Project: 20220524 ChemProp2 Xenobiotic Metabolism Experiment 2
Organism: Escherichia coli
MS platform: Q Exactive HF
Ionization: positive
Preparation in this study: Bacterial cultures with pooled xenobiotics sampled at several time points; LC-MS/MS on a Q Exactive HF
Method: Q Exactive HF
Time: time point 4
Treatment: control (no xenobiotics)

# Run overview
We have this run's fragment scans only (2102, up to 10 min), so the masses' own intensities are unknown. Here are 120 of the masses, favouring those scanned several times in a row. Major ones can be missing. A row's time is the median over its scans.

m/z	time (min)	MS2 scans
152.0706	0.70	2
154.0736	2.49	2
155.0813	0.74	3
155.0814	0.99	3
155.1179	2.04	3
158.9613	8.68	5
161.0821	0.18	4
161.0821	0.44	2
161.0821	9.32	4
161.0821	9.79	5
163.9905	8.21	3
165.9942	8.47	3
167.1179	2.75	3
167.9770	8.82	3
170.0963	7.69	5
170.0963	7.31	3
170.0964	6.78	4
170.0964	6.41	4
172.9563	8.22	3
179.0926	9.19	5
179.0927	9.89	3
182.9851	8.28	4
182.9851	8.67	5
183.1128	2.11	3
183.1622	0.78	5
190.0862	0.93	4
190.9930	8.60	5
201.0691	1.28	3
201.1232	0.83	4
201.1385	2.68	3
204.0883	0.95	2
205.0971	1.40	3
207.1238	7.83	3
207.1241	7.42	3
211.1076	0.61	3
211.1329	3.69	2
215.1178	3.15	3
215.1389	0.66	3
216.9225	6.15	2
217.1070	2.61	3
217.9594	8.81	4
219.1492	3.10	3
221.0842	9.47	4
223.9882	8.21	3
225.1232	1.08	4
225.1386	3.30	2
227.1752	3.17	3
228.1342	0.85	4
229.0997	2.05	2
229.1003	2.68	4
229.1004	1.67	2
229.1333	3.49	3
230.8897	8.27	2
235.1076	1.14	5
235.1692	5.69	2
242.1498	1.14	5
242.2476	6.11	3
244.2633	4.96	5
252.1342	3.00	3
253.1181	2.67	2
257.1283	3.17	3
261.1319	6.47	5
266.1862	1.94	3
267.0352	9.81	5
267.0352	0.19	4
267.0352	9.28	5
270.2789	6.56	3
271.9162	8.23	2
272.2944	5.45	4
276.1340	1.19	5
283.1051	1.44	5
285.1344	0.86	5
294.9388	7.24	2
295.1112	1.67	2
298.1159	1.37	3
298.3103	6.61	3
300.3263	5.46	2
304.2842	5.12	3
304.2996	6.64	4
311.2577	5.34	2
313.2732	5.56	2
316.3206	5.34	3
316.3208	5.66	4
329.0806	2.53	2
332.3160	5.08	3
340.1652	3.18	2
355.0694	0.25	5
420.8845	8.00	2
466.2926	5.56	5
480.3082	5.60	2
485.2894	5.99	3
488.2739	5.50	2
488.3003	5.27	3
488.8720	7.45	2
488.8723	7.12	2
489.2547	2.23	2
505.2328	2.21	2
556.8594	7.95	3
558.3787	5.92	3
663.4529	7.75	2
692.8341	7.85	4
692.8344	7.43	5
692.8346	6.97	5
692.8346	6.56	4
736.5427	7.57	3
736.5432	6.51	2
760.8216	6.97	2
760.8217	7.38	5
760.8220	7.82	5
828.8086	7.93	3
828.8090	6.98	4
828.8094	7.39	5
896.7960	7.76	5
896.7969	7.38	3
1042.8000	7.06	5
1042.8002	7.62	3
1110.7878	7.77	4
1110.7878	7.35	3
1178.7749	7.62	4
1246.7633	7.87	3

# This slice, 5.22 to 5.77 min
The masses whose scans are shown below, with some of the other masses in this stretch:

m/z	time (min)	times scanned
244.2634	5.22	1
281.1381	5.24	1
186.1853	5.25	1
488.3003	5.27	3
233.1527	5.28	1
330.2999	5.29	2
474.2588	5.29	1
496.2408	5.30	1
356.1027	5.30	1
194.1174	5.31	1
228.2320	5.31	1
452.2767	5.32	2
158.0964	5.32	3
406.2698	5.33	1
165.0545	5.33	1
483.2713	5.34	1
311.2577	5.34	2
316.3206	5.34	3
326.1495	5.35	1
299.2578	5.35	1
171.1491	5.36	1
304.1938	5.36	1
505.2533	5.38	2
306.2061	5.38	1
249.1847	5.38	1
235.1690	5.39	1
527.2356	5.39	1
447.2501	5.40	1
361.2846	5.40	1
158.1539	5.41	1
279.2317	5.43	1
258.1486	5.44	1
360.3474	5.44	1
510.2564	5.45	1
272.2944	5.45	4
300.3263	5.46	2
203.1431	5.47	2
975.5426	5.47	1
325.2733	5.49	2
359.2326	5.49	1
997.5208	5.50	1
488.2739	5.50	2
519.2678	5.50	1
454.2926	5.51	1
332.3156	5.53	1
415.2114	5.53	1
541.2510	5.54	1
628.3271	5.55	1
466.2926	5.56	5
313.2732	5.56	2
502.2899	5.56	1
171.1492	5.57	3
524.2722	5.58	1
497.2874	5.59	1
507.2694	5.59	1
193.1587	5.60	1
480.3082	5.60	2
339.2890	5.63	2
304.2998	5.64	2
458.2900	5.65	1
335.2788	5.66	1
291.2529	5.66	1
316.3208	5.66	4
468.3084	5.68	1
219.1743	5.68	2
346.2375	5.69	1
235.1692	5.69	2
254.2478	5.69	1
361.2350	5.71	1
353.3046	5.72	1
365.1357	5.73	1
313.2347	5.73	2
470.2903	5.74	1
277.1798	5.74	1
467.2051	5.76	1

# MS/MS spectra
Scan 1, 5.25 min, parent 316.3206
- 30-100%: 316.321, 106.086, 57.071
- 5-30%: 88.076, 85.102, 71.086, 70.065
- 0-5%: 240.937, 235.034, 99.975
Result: Ion formula C19H42NO2+; adduct and structure open. (p = 1.00).
Annotated peaks:
57.071 = C4H9+
71.086 = C5H11+
85.102 = C6H13+
316.321 = C19H42NO2+ (precursor)

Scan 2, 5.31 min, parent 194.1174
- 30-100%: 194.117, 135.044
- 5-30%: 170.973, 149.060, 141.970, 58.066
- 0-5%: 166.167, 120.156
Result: Tentatively (4-carboxyphenyl)methyl-trimethylazanium, C[N+](C)(C)Cc1ccc(C(=O)O)cc1 (C11H16NO2, [M]+). (p = 0.56).
Annotated peaks:
58.066 = C3H8N+
135.044 = C8H7O2+
149.060 = C9H9O2+
194.117 = C11H16NO2+ (precursor)
Ranked candidates for C11H16NO2 [M]+:
(4-carboxyphenyl)methyl-trimethylazanium, C[N+](C)(C)Cc1ccc(C(=O)O)cc1 (56%)
(3-carboxyphenyl)methyl-trimethylazanium, C[N+](C)(C)Cc1cccc(C(=O)O)c1 (6%)
something else (38%)

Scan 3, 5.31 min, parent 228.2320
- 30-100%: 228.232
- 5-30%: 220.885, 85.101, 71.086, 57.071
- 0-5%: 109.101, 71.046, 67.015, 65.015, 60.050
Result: Ion formula C14H30NO+; adduct and structure open. (p = 0.96).
Annotated peaks:
57.071 = C4H9+
71.086 = C5H11+
85.101 = C6H13+
109.101 = C8H13+
228.232 = C14H30NO+ (precursor)

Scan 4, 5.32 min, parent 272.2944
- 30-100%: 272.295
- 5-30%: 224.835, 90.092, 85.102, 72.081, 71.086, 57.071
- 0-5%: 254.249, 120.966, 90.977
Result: C17H38NO+; most likely C17H37NO as [M+H]+. No structure assigned. A better scan would help confirm this. (p = 0.85).
Annotated peaks:
57.071 = C4H9+
71.086 = C5H11+
72.081 = C4H10N+
85.102 = C6H13+
90.092 = C4H12NO+
272.295 = C17H38NO+ (precursor)
Ranked candidates for C17H37NO [M+H]+:
CCCCCCCCCCCCCC(C)NCCO (in silico) (10%)
1-(pentadecan-2-ylamino)ethanol, CCCCCCCCCCCCCC(C)NC(C)O (9%)
something else (81%)

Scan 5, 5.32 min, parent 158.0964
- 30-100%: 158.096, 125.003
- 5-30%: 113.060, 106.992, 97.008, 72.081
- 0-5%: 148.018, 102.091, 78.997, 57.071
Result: Best ion formula, uncertain: C11H12N+. May be an in-source fragment.

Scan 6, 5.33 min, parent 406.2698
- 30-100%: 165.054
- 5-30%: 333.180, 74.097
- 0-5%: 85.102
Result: Best ion formula, uncertain: C22H36N3O4+. (p = 0.64).
Annotated peaks:
74.097 = C4H12N+
85.102 = C6H13+
165.054 = C9H9O3+

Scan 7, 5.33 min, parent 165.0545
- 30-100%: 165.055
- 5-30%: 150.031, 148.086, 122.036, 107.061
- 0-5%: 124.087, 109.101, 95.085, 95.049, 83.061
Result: By mass alone: 107.061 C6H7N2+, 95.049 C6H7O+, 83.061 C4H7N2+.

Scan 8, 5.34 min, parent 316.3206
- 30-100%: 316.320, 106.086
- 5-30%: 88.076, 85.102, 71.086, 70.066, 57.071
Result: Ion formula C19H42NO2+; adduct and structure open. (p = 1.00).
Annotated peaks:
57.071 = C4H9+
71.086 = C5H11+
85.102 = C6H13+
316.320 = C19H42NO2+ (precursor)

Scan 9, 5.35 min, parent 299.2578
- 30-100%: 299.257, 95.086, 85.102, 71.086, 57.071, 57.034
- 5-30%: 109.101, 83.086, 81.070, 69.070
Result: A weak lead: MG 15:0, C18H36O4, [M+H-H2O]+. (p = 0.52).
Annotated peaks:
57.034 = C3H5O+
57.071 = C4H9+
69.070 = C5H9+
71.086 = C5H11+
81.070 = C6H9+
83.086 = C6H11+
85.102 = C6H13+
95.086 = C7H11+
109.101 = C8H13+
299.257 = C18H35O3+ (precursor)

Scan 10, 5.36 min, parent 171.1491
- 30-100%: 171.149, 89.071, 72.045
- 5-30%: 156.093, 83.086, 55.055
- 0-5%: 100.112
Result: C9H19N2O+; most likely C9H18N2O as [M+H]+. No structure assigned. (p = 0.89).
Annotated peaks:
55.055 = C4H7+
72.045 = C3H6NO+
83.086 = C6H11+
89.071 = C3H9N2O+
100.112 = C6H14N+
171.149 = C9H19N2O+ (precursor)
Ranked candidates for C9H18N2O [M+H]+:
3-Cyclohexyl-1,1-dimethylurea, CN(C)C(=O)NC1CCCCC1 (28%)
something else (72%)

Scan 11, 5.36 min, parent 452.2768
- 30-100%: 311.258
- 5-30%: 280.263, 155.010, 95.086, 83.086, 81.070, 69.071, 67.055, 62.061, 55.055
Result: lysophosphatidylethanolamine; LPE 16:1; C21H42NO7P; [M+H]+.
Annotated peaks:
55.055 = C4H7+
62.061 = C2H8NO+
67.055 = C5H7+
69.071 = C5H9+
81.070 = C6H9+
83.086 = C6H11+
95.086 = C7H11+
155.010 = C3H8O5P+
280.263 = C18H34NO+
311.258 = C19H35O3+

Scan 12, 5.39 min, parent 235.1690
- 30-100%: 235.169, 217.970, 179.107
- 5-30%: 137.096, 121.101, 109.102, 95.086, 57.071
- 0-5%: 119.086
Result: [M+H]+ of C15H22O2, probably 3,5-Ditert-butyl-4-hydroxybenzaldehyde, CC(C)(C)c1cc(C=O)cc(C(C)(C)C)c1O. (p = 0.82).
Annotated peaks:
57.071 = C4H9+
95.086 = C7H11+
109.102 = C8H13+
119.086 = C9H11+
121.101 = C9H13+
137.096 = C9H13O+
179.107 = C11H15O2+
235.169 = C15H23O2+ (precursor)
Ranked candidates for C15H22O2 [M+H]+:
3,5-Ditert-butyl-4-hydroxybenzaldehyde, CC(C)(C)c1cc(C=O)cc(C(C)(C)C)c1O (82%)
3,5-Di-tert-butylsalicylaldehyde, CC(C)(C)c1cc(C=O)c(O)c(C(C)(C)C)c1 (6%)
something else (12%)

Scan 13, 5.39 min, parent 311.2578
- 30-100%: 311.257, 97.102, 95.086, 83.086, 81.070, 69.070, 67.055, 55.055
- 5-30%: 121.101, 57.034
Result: Ion formula C19H35O3+; adduct and structure open. (p = 1.00). Likely class: Glycerolipids. May be an in-source fragment.
Annotated peaks:
55.055 = C4H7+
57.034 = C3H5O+
67.055 = C5H7+
69.070 = C5H9+
81.070 = C6H9+
83.086 = C6H11+
95.086 = C7H11+
97.102 = C7H13+
121.101 = C9H13+
311.257 = C19H35O3+ (precursor)

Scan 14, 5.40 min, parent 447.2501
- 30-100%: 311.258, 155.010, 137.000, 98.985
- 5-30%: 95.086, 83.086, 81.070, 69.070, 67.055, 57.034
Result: Candidate ion formulas, none certain: C22H40O7P+, score 0.37. By mass alone: 95.086 C7H11+, 83.086 C6H11+, 81.070 C6H9+, 67.055 C5H7+.

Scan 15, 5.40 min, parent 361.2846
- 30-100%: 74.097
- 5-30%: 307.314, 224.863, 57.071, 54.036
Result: Candidate ion formulas, none certain: C22H37N2O2+, score 0.33. By mass alone: 74.097 C4H12N+.

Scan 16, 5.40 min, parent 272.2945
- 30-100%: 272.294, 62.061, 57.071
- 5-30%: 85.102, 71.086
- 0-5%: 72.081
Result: C17H38NO+; most likely C17H37NO as [M+H]+. No structure assigned. (p = 0.99).
Annotated peaks:
57.071 = C4H9+
62.061 = C2H8NO+
71.086 = C5H11+
72.081 = C4H10N+
85.102 = C6H13+
272.294 = C17H38NO+ (precursor)
Ranked candidates for C17H37NO [M+H]+:
CCCCCCCCCCCCCC(C)NCCO (in silico) (12%)
2-pentadecoxyethanamine, CCCCCCCCCCCCCCCOCCN (10%)
something else (78%)

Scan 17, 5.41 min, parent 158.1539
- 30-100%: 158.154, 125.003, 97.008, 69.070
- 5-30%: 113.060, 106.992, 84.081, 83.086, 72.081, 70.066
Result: C9H20NO+; most likely C9H19NO as [M+H]+. No structure assigned.

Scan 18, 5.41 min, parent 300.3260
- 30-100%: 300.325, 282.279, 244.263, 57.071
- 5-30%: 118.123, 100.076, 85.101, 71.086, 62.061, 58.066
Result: C19H42NO+; most likely C19H41NO as [M+H]+. No structure assigned. (p = 0.72).
Annotated peaks:
57.071 = C4H9+
58.066 = C3H8N+
62.061 = C2H8NO+
71.086 = C5H11+
85.101 = C6H13+
118.123 = C6H16NO+
244.263 = C15H34NO+
300.325 = C19H42NO+ (precursor)

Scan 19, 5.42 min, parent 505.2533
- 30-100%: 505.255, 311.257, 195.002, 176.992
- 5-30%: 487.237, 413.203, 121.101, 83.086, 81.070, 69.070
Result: Lipid LPG 16:1 (C22H43O9P, [M+Na]+); chains and positions are not fixed. (p = 0.95).
Annotated peaks:
69.070 = C5H9+
81.070 = C6H9+
83.086 = C6H11+
121.101 = C9H13+
176.992 = C3H7NaO5P+
195.002 = C3H9NaO6P+
311.257 = C19H35O3+
505.255 = C22H43NaO9P+ (precursor)

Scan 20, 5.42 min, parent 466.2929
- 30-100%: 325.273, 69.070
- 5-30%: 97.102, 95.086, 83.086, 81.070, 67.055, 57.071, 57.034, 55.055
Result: [M+H]+ of LPE 17:1, C22H44NO7P (rule-based lipid annotation).
Annotated peaks:
55.055 = C4H7+
57.034 = C3H5O+
57.071 = C4H9+
67.055 = C5H7+
69.070 = C5H9+
81.070 = C6H9+
83.086 = C6H11+
95.086 = C7H11+
97.102 = C7H13+
325.273 = C20H37O3+

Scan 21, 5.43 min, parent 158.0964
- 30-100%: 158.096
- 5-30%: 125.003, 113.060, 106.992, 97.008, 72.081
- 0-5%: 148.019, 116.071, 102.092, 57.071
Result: Best ion formula, uncertain: C11H12N+. May be an in-source fragment.

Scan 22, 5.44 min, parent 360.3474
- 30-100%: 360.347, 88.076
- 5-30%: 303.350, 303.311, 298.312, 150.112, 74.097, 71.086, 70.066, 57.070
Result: Best ion formula, uncertain: C21H46NO3+. (p = 0.82).
Annotated peaks:
57.070 = C4H9+
70.066 = C4H8N+
71.086 = C5H11+
74.097 = C4H12N+
88.076 = C4H10NO+
150.112 = C6H16NO3+
360.347 = C21H46NO3+ (precursor)

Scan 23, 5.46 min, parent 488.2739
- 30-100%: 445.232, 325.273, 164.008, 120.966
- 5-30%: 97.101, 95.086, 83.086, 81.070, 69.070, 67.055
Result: Comes out with scan 20, and the two masses fit one molecule, C22H44NO7P, as [M+H]+ there and [M+Na]+ here. So this ion is probably C22H44NNaO7P+.
Annotated peaks:
67.055 = C5H7+
69.070 = C5H9+
81.070 = C6H9+
83.086 = C6H11+
95.086 = C7H11+
97.101 = C7H13+
164.008 = C2H8NNaO4P+
325.273 = C20H37O3+
445.232 = C20H39NaO7P+

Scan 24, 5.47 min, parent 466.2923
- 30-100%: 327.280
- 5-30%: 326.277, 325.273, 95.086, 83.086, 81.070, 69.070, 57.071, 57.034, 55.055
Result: Ion formula C22H45NO7P+; adduct and structure open. (p = 0.98). Likely class: Glycerophospholipids.
Annotated peaks:
55.055 = C4H7+
57.034 = C3H5O+
57.071 = C4H9+
69.070 = C5H9+
81.070 = C6H9+
83.086 = C6H11+
95.086 = C7H11+
325.273 = C20H37O3+

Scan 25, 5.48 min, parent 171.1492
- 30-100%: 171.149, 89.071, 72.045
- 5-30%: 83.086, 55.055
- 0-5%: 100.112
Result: C9H19N2O+; most likely C9H18N2O as [M+H]+. No structure assigned. (p = 0.90).
Annotated peaks:
55.055 = C4H7+
72.045 = C3H6NO+
83.086 = C6H11+
89.071 = C3H9N2O+
100.112 = C6H14N+
171.149 = C9H19N2O+ (precursor)
Ranked candidates for C9H18N2O [M+H]+:
3-Cyclohexyl-1,1-dimethylurea, CN(C)C(=O)NC1CCCCC1 (28%)
something else (72%)

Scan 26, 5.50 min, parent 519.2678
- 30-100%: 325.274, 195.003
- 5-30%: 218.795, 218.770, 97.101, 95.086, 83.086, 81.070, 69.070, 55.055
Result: C23H45NaO9P+; most likely C23H45O9P as [M+Na]+. No structure assigned. (p = 0.81). Likely class: Glycerophospholipids. A better scan would help confirm this.
Annotated peaks:
55.055 = C4H7+
69.070 = C5H9+
81.070 = C6H9+
83.086 = C6H11+
95.086 = C7H11+
97.101 = C7H13+
195.003 = C3H9NaO6P+
325.274 = C20H37O3+

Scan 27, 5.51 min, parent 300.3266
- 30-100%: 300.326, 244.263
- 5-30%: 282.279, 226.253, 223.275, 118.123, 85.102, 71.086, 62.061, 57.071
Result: C19H42NO+; most likely C19H41NO as [M+H]+. No structure assigned. (p = 0.95). Likely class: Organonitrogen compounds.
Annotated peaks:
57.071 = C4H9+
62.061 = C2H8NO+
71.086 = C5H11+
85.102 = C6H13+
118.123 = C6H16NO+
226.253 = C15H32N+
244.263 = C15H34NO+
300.326 = C19H42NO+ (precursor)

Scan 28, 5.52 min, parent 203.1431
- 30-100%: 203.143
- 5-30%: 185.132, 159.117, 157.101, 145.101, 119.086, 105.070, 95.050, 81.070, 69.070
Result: Ion formula C14H19O+; adduct and structure open. (p = 1.00).
Annotated peaks:
69.070 = C5H9+
81.070 = C6H9+
95.050 = C6H7O+
105.070 = C8H9+
119.086 = C9H11+
145.101 = C11H13+
157.101 = C12H13+
159.117 = C12H15+
185.132 = C14H17+
203.143 = C14H19O+ (precursor)

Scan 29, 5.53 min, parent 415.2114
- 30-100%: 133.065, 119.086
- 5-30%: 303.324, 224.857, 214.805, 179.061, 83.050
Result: Best ion formula, uncertain: C24H31O6+. (p = 0.69).
Annotated peaks:
83.050 = C5H7O+
119.086 = C9H11+
133.065 = C9H9O+
Ranked candidates for C24H30O6 [M+H]+:
Dimethyldibenzylidene sorbitol, Cc1ccc(C2OC3COC(c4ccc(C)c(C)c4)OC3C(C(O)CO)O2)cc1C (26%)
CCc1ccc(C2OC3COC(c4ccc(CC)cc4)OC3C(C(O)CO)O2)cc1 (20%)
something else (54%)

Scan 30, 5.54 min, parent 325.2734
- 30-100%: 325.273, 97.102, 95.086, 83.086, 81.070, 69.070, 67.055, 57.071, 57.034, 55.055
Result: C20H37O3+; most likely C20H38O4 as [M+H-H2O]+. No structure assigned. (p = 0.91). Likely class: Glycerolipids.
Annotated peaks:
55.055 = C4H7+
57.034 = C3H5O+
57.071 = C4H9+
67.055 = C5H7+
69.070 = C5H9+
81.070 = C6H9+
83.086 = C6H11+
95.086 = C7H11+
97.102 = C7H13+
325.273 = C20H37O3+ (precursor)

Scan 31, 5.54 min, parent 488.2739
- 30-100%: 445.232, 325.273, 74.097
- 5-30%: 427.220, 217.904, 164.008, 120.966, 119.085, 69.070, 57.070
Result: Appears at about the same time as scan 20, and the two masses fit one molecule, C22H44NO7P, as [M+H]+ there and [M+Na]+ here. Likely the lipid LPE 17:1 (C22H44NO7P, [M+Na]+). Another ion of the same compound would help confirm this. (p = 0.82).
Annotated peaks:
57.070 = C4H9+
69.070 = C5H9+
74.097 = C4H12N+
119.085 = C9H11+
164.008 = C2H8NNaO4P+
325.273 = C20H37O3+
445.232 = C20H39NaO7P+

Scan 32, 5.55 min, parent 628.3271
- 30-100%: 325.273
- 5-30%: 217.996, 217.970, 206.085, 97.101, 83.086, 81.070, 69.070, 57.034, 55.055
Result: By mass alone: 97.101 C7H13+, 83.086 C6H11+, 81.070 C6H9+.

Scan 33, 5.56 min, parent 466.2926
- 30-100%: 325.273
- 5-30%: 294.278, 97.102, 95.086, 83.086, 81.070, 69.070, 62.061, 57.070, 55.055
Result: lysophosphatidylethanolamine; LPE 17:1; C22H44NO7P; [M+H]+.
Annotated peaks:
55.055 = C4H7+
57.070 = C4H9+
62.061 = C2H8NO+
69.070 = C5H9+
81.070 = C6H9+
83.086 = C6H11+
95.086 = C7H11+
97.102 = C7H13+
325.273 = C20H37O3+

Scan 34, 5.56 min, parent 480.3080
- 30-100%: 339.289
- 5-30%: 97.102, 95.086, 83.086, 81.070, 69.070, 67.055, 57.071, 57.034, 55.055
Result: lysophosphatidylethanolamine; LPE 18:1; C23H46NO7P; [M+H]+. Double-bond position and branching are not determined.
Annotated peaks:
55.055 = C4H7+
57.034 = C3H5O+
57.071 = C4H9+
67.055 = C5H7+
69.070 = C5H9+
81.070 = C6H9+
83.086 = C6H11+
95.086 = C7H11+
97.102 = C7H13+
339.289 = C21H39O3+

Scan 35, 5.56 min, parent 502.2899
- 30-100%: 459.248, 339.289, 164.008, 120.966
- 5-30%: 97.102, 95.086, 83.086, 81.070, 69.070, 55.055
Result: Comes out with scan 34, and the two masses fit one molecule, C23H46NO7P, as [M+H]+ there and [M+Na]+ here. So this ion is probably C23H46NNaO7P+.
Annotated peaks:
55.055 = C4H7+
69.070 = C5H9+
81.070 = C6H9+
83.086 = C6H11+
95.086 = C7H11+
97.102 = C7H13+
164.008 = C2H8NNaO4P+
339.289 = C21H39O3+
459.248 = C21H41NaO7P+

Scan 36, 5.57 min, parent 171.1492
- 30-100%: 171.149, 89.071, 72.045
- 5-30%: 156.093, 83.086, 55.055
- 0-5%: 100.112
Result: C9H19N2O+; most likely C9H18N2O as [M+H]+. No structure assigned. (p = 0.89).
Annotated peaks:
55.055 = C4H7+
72.045 = C3H6NO+
83.086 = C6H11+
89.071 = C3H9N2O+
100.112 = C6H14N+
171.149 = C9H19N2O+ (precursor)
Ranked candidates for C9H18N2O [M+H]+:
3-Cyclohexyl-1,1-dimethylurea, CN(C)C(=O)NC1CCCCC1 (28%)
something else (72%)

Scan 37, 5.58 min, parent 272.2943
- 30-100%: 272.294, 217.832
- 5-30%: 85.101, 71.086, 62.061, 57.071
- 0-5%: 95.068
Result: C17H38NO+; most likely C17H37NO as [M+H]+. No structure assigned. (p = 0.95).
Annotated peaks:
57.071 = C4H9+
62.061 = C2H8NO+
71.086 = C5H11+
85.101 = C6H13+
272.294 = C17H38NO+ (precursor)
Ranked candidates for C17H37NO [M+H]+:
CCCCCCCCCCCCCC(C)NCCO (in silico) (12%)
2-pentadecoxyethanamine, CCCCCCCCCCCCCCCOCCN (10%)
something else (78%)

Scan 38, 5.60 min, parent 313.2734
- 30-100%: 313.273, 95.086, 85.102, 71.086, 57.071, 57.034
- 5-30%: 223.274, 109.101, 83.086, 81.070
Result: Likely the lipid MG 16:0 (C19H38O4, [M+H-H2O]+). (p = 0.83).
Annotated peaks:
57.034 = C3H5O+
57.071 = C4H9+
71.086 = C5H11+
81.070 = C6H9+
83.086 = C6H11+
85.102 = C6H13+
95.086 = C7H11+
109.101 = C8H13+
313.273 = C19H37O3+ (precursor)

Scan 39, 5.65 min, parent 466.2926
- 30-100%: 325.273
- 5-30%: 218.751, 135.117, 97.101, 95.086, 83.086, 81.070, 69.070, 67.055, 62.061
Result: Fragments are those of a lysophosphatidylethanolamine. Mass fits LPE 17:1, C22H44NO7P, as [M+H]+.
Annotated peaks:
62.061 = C2H8NO+
67.055 = C5H7+
69.070 = C5H9+
81.070 = C6H9+
83.086 = C6H11+
95.086 = C7H11+
97.101 = C7H13+
135.117 = C10H15+
325.273 = C20H37O3+

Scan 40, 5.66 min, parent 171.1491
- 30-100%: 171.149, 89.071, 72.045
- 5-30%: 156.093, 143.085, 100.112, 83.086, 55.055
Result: C9H19N2O+; most likely C9H18N2O as [M+H]+. No structure assigned. (p = 0.88).
Annotated peaks:
55.055 = C4H7+
72.045 = C3H6NO+
83.086 = C6H11+
89.071 = C3H9N2O+
100.112 = C6H14N+
171.149 = C9H19N2O+ (precursor)
Ranked candidates for C9H18N2O [M+H]+:
3-Cyclohexyl-1,1-dimethylurea, CN(C)C(=O)NC1CCCCC1 (27%)
something else (73%)

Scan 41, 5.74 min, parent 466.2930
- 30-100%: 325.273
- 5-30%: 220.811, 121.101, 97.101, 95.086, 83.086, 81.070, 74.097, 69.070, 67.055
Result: Fragments are those of a lysophosphatidylethanolamine. Mass fits LPE 17:1, C22H44NO7P, as [M+H]+.
Annotated peaks:
67.055 = C5H7+
69.070 = C5H9+
74.097 = C4H12N+
81.070 = C6H9+
83.086 = C6H11+
95.086 = C7H11+
97.101 = C7H13+
121.101 = C9H13+
325.273 = C20H37O3+

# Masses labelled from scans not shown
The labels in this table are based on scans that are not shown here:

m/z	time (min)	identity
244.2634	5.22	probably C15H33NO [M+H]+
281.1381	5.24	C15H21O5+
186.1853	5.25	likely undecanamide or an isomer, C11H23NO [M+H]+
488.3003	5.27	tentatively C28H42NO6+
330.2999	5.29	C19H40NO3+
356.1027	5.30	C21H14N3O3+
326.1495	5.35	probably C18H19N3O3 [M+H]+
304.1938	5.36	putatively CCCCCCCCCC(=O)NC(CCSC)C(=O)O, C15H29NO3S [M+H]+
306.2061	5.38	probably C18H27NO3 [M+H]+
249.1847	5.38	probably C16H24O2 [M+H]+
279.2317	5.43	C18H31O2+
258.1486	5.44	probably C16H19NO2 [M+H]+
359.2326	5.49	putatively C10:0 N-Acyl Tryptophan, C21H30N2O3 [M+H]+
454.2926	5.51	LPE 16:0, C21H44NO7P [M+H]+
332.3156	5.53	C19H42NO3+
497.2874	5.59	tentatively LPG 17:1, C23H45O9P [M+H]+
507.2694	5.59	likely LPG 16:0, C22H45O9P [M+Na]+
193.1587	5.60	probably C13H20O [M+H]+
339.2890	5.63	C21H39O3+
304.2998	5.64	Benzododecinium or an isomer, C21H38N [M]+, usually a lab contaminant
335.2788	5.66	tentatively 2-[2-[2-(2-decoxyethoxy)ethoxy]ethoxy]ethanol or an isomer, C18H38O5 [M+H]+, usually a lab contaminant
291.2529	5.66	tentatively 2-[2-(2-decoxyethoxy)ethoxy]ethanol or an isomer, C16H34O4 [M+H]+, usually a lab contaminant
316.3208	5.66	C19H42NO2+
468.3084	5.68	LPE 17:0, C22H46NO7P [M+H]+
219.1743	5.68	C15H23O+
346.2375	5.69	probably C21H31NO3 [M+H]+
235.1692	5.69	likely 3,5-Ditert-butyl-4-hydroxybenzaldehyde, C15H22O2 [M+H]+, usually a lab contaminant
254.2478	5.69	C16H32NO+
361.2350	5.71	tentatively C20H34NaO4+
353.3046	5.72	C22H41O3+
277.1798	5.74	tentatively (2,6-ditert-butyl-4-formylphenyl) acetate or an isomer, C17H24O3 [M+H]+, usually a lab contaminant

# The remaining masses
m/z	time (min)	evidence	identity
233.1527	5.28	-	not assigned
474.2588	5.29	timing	probably [M+Na]+ of the molecule that gives 452.2767 (LPE 16:1)
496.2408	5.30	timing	probably [M+2Na-H]+ of the molecule that gives 452.2767 (LPE 16:1)
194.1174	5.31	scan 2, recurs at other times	tentatively (4-carboxyphenyl)methyl-trimethylazanium, C11H16NO2 [M]+, usually a lab contaminant (perhaps background, or a peak's tail)
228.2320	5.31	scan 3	C14H30NO+
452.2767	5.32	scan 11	LPE 16:1, C21H42NO7P [M+H]+
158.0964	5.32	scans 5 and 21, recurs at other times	tentatively C11H12N+ (perhaps background, or a peak's tail)
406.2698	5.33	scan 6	tentatively C22H36N3O4+
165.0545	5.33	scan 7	not assigned
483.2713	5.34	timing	probably [M+H]+ of the molecule that gives 505.2533 (LPG 16:1)
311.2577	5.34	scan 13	C19H35O3+
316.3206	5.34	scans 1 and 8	C19H42NO2+
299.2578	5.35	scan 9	tentatively MG 15:0, C18H36O4 [M+H-H2O]+
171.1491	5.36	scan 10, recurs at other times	probably C9H18N2O [M+H]+ (perhaps background, or a peak's tail)
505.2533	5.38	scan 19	LPG 16:1, C22H43O9P [M+Na]+
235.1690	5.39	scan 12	likely 3,5-Ditert-butyl-4-hydroxybenzaldehyde, C15H22O2 [M+H]+, usually a lab contaminant
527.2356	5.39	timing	probably [M+2Na-H]+ of the molecule that gives 505.2533 (LPG 16:1)
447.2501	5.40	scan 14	not assigned
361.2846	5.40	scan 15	not assigned
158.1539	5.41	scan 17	probably C9H19NO [M+H]+
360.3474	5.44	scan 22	tentatively C21H46NO3+
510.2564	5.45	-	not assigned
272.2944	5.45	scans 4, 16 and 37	probably C17H37NO [M+H]+
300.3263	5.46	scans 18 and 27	probably C19H41NO [M+H]+
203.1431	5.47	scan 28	C14H19O+
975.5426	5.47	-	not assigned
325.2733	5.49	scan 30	probably C20H38O4 [M+H-H2O]+
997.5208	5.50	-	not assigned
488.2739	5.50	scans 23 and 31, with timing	probably [M+Na]+ of the molecule that gives 466.2926 (LPE 17:1)
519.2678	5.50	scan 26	probably C23H45O9P [M+Na]+
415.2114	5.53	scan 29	tentatively C24H31O6+
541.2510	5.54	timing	probably [M+2Na-H]+ of the molecule that gives 497.2874 (tentatively LPG 17:1)
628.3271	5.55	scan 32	not assigned
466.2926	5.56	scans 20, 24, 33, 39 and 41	LPE 17:1, C22H44NO7P [M+H]+
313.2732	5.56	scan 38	likely MG 16:0, C19H38O4 [M+H-H2O]+
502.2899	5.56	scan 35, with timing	probably [M+Na]+ of the molecule that gives 480.3082 (LPE 18:1)
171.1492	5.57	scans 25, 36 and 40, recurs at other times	probably C9H18N2O [M+H]+ (perhaps background, or a peak's tail)
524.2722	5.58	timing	probably [M+2Na-H]+ of the molecule that gives 480.3082 (LPE 18:1)
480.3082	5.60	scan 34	LPE 18:1, C23H46NO7P [M+H]+
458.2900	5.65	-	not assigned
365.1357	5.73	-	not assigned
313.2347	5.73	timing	probably [M+Na]+ of the molecule that gives 291.2529 (tentatively 2-[2-(2-decoxyethoxy)ethoxy]ethanol or an isomer), usually a lab contaminant
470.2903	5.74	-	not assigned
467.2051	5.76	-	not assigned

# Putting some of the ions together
- At 5.32 min, 3 masses probably come from one molecule, LPE 16:1 (C21H42NO7P): 452.2767 [M+H]+, 474.2588 [M+Na]+ and 496.2408 [M+2Na-H]+.
- At 5.38 min, 3 masses probably come from one molecule, LPG 16:1 (C22H43O9P): 505.2533 [M+Na]+, 483.2713 [M+H]+ and 527.2356 [M+2Na-H]+.
- At 5.56 min, 2 masses probably come from one molecule, LPE 17:1 (C22H44NO7P): 466.2926 [M+H]+ and 488.2739 [M+Na]+.
- At 5.59 min, 2 masses probably come from one molecule, tentatively LPG 17:1 (C23H45O9P): 497.2874 [M+H]+ and 541.2510 [M+2Na-H]+.
- At 5.60 min, 3 masses probably come from one molecule, LPE 18:1 (C23H46NO7P): 480.3082 [M+H]+, 502.2899 [M+Na]+ and 524.2722 [M+2Na-H]+.
- At 5.66 min, 2 masses probably come from one molecule, tentatively 2-[2-(2-decoxyethoxy)ethoxy]ethanol or an isomer (C16H34O4), usually a lab contaminant: 291.2529 [M+H]+ and 313.2347 [M+Na]+.